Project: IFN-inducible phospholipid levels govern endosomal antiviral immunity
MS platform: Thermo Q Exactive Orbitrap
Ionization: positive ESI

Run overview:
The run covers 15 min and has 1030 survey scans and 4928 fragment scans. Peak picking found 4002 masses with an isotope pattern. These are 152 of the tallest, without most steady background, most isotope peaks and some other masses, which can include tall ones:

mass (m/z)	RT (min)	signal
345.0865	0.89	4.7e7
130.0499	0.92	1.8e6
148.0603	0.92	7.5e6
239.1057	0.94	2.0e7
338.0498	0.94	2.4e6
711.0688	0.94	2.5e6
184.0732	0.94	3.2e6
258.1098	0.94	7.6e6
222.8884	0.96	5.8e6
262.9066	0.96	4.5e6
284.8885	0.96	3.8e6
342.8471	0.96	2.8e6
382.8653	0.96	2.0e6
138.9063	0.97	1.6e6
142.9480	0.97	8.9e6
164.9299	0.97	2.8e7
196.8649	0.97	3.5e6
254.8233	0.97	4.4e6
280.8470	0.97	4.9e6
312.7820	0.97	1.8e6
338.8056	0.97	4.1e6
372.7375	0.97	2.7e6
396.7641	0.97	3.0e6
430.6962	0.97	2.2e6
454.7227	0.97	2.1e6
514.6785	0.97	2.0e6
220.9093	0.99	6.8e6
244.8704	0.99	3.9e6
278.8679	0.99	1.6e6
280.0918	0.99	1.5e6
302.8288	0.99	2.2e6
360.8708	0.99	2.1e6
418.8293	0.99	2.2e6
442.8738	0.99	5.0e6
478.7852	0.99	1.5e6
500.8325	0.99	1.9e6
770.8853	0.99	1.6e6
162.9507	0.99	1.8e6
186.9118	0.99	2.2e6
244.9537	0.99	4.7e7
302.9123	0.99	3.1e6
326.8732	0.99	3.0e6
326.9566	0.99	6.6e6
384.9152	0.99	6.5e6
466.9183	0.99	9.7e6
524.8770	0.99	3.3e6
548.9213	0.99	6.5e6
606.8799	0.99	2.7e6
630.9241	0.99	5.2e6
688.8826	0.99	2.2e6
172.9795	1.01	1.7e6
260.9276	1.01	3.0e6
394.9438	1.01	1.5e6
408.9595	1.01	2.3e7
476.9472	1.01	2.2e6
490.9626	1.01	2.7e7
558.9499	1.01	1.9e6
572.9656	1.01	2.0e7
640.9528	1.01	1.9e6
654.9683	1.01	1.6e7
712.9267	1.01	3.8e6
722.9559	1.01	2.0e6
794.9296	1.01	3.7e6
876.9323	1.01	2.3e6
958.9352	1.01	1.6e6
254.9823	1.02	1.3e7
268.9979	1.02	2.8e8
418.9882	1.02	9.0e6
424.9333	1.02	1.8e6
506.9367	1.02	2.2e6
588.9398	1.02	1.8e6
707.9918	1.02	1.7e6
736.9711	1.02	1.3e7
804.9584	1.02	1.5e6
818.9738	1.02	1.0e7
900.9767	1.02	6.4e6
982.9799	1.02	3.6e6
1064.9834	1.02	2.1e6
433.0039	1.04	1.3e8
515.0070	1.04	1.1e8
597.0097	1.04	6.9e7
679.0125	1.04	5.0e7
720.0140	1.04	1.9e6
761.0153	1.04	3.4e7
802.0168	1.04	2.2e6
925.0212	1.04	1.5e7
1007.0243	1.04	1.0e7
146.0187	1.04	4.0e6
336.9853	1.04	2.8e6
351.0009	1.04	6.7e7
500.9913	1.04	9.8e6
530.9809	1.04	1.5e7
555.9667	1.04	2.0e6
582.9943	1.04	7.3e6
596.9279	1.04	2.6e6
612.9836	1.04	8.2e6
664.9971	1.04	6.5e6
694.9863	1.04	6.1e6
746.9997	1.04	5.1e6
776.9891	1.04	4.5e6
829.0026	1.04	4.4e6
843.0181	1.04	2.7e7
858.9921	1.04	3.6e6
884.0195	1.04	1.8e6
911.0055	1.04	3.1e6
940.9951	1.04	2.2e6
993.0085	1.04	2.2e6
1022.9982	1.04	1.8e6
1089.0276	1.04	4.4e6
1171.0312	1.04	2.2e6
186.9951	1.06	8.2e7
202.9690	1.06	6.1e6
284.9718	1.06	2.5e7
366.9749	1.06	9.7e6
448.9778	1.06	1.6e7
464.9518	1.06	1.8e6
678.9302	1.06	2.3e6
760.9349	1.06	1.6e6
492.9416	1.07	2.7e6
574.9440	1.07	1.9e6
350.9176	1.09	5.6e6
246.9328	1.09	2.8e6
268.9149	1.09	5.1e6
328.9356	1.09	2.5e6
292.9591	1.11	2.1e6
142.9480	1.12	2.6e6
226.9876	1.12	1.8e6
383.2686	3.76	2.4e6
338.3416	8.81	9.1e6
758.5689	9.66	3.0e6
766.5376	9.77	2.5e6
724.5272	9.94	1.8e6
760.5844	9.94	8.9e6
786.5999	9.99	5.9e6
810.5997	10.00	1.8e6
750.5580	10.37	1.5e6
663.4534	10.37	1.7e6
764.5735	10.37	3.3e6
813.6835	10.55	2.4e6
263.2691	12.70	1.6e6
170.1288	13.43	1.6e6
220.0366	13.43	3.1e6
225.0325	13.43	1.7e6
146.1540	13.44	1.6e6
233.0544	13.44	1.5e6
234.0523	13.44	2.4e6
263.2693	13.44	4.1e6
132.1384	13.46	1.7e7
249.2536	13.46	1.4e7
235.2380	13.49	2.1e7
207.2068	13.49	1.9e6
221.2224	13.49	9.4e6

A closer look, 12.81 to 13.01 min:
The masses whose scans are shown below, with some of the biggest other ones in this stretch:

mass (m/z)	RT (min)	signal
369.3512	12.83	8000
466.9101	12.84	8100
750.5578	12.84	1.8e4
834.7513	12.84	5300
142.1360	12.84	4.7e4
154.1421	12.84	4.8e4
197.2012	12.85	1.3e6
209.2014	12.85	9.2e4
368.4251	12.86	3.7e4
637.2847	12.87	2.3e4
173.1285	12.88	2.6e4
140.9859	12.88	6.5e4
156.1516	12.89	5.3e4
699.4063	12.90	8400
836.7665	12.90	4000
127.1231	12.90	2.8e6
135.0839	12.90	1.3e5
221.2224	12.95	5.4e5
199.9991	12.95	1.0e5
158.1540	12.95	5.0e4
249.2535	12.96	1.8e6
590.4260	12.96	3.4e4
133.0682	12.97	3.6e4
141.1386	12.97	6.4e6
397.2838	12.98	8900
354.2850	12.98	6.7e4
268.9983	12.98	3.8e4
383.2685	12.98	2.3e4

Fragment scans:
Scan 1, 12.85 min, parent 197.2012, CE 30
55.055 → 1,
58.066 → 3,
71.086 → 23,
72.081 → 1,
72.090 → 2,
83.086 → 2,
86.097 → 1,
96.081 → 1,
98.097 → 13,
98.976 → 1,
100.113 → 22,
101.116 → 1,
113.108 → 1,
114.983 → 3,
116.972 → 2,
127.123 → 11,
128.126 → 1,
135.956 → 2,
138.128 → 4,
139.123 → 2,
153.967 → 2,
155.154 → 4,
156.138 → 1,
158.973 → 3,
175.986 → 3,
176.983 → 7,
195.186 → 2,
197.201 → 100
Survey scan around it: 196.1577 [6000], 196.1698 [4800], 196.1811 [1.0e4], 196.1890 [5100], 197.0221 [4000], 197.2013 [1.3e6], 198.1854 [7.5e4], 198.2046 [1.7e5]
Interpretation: Mass differences fit C3H6 to 155.154, C3H9N to 138.128. Ion C12H25N2+, likely [M+H]+ of C12H24N2; structure open.

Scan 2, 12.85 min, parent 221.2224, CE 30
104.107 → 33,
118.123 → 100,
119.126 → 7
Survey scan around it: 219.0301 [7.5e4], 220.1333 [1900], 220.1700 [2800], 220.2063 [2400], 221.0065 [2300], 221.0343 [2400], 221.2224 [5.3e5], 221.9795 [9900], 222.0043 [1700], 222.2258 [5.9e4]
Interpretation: Small ions: 118.123 C6H16NO+, 104.107 C5H14NO+.

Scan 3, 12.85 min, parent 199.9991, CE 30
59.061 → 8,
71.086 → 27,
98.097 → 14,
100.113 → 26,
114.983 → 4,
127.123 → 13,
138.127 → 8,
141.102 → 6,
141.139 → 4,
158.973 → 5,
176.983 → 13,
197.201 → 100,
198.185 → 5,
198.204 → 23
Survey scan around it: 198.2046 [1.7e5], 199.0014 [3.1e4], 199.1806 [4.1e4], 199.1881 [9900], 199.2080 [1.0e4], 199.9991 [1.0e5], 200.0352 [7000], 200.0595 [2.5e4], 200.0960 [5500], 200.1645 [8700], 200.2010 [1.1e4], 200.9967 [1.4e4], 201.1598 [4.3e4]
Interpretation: No annotation.

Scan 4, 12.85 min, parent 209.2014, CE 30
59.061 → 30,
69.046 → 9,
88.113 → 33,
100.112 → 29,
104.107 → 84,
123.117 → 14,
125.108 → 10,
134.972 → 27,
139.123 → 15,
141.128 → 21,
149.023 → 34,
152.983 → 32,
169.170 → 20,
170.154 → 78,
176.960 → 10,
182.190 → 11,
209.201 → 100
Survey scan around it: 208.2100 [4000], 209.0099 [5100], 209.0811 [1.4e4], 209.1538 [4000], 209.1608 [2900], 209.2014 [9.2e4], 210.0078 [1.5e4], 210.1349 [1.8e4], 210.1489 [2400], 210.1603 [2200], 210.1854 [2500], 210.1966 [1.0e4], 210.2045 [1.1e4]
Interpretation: Mass differences fit HCN to 182.190. Best ion formula, uncertain: C13H25N2+. The call may need more than this one scan. Much of the strong signal is not assigned to this ion.

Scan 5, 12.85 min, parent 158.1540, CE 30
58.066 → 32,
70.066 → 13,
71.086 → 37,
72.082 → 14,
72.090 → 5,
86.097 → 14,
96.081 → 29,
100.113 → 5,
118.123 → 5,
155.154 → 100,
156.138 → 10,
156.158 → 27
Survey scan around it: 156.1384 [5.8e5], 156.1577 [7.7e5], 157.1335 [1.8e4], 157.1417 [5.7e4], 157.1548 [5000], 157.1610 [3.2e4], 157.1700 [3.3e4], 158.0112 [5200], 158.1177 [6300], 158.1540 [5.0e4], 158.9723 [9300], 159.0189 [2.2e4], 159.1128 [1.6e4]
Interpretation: Ion C9H20NO+, likely [M+H]+ of C9H19NO; structure open.

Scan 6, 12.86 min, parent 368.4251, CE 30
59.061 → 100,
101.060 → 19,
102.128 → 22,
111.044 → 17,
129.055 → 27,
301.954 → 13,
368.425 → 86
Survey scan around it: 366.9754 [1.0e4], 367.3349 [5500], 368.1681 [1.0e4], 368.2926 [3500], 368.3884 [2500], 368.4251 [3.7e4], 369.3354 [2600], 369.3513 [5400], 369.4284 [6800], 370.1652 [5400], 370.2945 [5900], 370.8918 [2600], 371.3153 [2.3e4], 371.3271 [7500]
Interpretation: Small ions: 102.128 C6H16N+, 101.060 C5H9O2+.

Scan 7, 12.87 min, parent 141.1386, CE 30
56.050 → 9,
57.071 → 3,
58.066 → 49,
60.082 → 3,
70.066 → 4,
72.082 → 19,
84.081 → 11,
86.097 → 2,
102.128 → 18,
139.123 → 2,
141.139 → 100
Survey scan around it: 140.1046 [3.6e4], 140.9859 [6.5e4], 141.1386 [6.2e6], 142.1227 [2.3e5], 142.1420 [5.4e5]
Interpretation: Ion C8H17N2+, likely [M+H]+ of C8H16N2; structure open.

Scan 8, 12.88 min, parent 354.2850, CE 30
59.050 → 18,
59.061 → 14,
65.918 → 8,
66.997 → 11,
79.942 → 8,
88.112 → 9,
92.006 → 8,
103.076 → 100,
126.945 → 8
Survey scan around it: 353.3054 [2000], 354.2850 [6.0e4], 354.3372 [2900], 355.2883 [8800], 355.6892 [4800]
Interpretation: Best ion formula, uncertain: C17H40NO6+. This scan alone may not settle the call.

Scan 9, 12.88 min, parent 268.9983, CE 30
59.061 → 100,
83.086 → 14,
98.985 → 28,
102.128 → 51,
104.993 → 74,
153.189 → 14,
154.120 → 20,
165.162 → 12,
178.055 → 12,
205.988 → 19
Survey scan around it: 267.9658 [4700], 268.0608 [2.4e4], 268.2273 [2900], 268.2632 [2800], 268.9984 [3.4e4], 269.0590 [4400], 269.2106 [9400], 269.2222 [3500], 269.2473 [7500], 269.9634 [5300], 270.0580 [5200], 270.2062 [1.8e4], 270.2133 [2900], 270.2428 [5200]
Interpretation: Not annotated. The spectrum may be mixed.

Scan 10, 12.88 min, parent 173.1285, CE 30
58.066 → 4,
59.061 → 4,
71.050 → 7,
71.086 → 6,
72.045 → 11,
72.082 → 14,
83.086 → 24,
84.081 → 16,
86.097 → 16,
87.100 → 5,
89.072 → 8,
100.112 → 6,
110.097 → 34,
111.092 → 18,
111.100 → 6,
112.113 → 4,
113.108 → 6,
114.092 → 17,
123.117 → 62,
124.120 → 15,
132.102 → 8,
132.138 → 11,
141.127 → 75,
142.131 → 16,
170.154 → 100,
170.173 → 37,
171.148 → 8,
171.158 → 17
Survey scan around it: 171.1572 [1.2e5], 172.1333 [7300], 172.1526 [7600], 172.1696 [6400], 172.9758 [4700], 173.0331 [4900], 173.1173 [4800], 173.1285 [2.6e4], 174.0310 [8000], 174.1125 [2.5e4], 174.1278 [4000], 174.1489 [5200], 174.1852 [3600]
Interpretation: Best ion formula, uncertain: C8H17N2O2+. The call may need more than this one scan. Much of the strong signal is not assigned to this ion.

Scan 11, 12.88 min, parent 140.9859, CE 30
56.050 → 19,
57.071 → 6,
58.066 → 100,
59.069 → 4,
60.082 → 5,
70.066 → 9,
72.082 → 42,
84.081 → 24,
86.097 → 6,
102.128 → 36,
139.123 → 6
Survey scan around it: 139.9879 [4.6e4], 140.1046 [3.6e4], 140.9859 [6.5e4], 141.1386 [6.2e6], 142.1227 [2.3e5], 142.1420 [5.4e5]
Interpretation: Unknown. The spectrum may be mixed.

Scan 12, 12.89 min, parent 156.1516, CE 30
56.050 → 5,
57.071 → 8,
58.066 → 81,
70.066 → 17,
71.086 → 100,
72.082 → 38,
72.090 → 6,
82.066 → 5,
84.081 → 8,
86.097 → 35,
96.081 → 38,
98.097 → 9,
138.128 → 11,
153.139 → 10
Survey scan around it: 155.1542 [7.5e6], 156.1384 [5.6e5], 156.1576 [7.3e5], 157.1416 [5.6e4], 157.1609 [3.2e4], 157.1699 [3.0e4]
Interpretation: Small ions: 96.081 C6H10N+, 86.097 C5H12N+, 72.082 C4H10N+, 71.086 C5H11+, 70.066 C4H8N+. The spectrum may be mixed.

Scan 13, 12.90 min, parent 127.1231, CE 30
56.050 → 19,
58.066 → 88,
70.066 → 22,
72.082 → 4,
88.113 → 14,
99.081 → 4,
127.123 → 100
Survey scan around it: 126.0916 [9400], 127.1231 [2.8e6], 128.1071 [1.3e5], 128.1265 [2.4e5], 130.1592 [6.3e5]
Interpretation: Ion C7H15N2+, likely [M+H]+ of C7H14N2; structure open.

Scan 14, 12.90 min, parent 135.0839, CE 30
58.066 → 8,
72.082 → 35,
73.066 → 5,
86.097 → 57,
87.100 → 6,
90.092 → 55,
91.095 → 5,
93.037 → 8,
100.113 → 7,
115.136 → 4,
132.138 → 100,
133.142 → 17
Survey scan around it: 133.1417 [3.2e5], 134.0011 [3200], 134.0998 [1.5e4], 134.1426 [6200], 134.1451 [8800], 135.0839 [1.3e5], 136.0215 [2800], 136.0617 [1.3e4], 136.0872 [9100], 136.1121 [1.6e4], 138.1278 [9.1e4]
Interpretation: Small ions: 73.066 C4H9O+, 72.082 C4H10N+.

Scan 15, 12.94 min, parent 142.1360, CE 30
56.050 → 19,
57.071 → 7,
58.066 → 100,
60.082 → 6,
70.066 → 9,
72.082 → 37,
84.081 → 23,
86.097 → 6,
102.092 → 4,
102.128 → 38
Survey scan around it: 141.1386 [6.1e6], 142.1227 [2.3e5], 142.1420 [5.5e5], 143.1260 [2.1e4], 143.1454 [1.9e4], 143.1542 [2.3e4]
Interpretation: Small ions: 86.097 C5H12N+, 84.081 C5H10N+, 72.082 C4H10N+, 70.066 C4H8N+. The spectrum may be mixed.

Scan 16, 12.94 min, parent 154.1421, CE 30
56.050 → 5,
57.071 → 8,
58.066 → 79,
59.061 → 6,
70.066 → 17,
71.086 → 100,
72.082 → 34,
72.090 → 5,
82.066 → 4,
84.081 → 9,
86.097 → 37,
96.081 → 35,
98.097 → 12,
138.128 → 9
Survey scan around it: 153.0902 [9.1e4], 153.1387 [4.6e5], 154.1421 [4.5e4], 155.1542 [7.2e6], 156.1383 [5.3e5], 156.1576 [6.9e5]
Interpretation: Composition C9H17N2+; not identified further. The selected precursor is its M+1 isotope peak.

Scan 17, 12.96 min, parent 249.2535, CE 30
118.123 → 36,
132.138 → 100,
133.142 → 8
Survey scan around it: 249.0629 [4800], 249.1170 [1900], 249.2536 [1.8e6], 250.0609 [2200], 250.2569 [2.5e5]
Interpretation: Small ions: 132.138 C7H18NO+, 118.123 C6H16NO+.

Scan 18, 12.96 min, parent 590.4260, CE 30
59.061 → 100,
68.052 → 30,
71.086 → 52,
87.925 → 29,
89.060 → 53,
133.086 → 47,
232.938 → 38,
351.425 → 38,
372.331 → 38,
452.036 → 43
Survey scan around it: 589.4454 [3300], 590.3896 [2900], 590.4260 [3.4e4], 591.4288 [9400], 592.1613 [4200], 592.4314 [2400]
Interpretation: Ion C31H60NO9+, likely [M+NH4]+ of C31H56O9; structure open. Much of the strong signal is not assigned to this ion.

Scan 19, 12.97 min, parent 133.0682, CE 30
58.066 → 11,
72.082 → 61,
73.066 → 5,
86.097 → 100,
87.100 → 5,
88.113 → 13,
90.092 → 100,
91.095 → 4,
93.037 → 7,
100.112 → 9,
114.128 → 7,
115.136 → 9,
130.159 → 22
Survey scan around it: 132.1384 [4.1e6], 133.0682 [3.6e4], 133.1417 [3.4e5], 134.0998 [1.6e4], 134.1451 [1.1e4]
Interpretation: Small ions: 73.066 C4H9O+, 72.082 C4H10N+. The spectrum may be mixed.

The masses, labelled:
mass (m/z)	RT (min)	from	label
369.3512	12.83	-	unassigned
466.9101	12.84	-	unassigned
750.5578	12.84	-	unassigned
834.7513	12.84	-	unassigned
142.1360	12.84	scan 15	unassigned
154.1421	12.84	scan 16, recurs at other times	perhaps an isotope peak of C9H17N2+ (perhaps background, or a peak's tail)
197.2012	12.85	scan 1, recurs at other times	probably C12H24N2 [M+H]+ (perhaps background, or a peak's tail)
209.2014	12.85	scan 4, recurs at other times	tentatively C13H25N2+ (the spectrum may be mixed) (perhaps background, or a peak's tail)
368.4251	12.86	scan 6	unassigned
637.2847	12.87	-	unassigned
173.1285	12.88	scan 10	tentatively C8H17N2O2+ (the spectrum may be mixed)
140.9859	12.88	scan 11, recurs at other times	unassigned (perhaps background, or a peak's tail)
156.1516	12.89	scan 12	unassigned
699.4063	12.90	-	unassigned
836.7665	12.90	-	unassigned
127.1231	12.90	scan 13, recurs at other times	probably C7H14N2 [M+H]+ (perhaps background, or a peak's tail)
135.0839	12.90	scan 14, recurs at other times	unassigned (perhaps background, or a peak's tail)
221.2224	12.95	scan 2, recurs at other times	unassigned (perhaps background, or a peak's tail)
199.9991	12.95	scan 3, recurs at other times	unassigned (perhaps background, or a peak's tail)
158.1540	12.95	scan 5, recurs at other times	probably C9H19NO [M+H]+ (perhaps background, or a peak's tail)
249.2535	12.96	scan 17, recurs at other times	unassigned (perhaps background, or a peak's tail)
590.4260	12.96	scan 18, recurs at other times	probably C31H56O9 [M+NH4]+ (the spectrum may be mixed) (perhaps background, or a peak's tail)
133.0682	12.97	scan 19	unassigned
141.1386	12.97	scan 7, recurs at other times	probably C8H16N2 [M+H]+ (perhaps background, or a peak's tail)
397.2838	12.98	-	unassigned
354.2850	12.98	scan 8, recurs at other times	tentatively C17H40NO6+ (perhaps background, or a peak's tail)
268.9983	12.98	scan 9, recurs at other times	unassigned (perhaps background, or a peak's tail)
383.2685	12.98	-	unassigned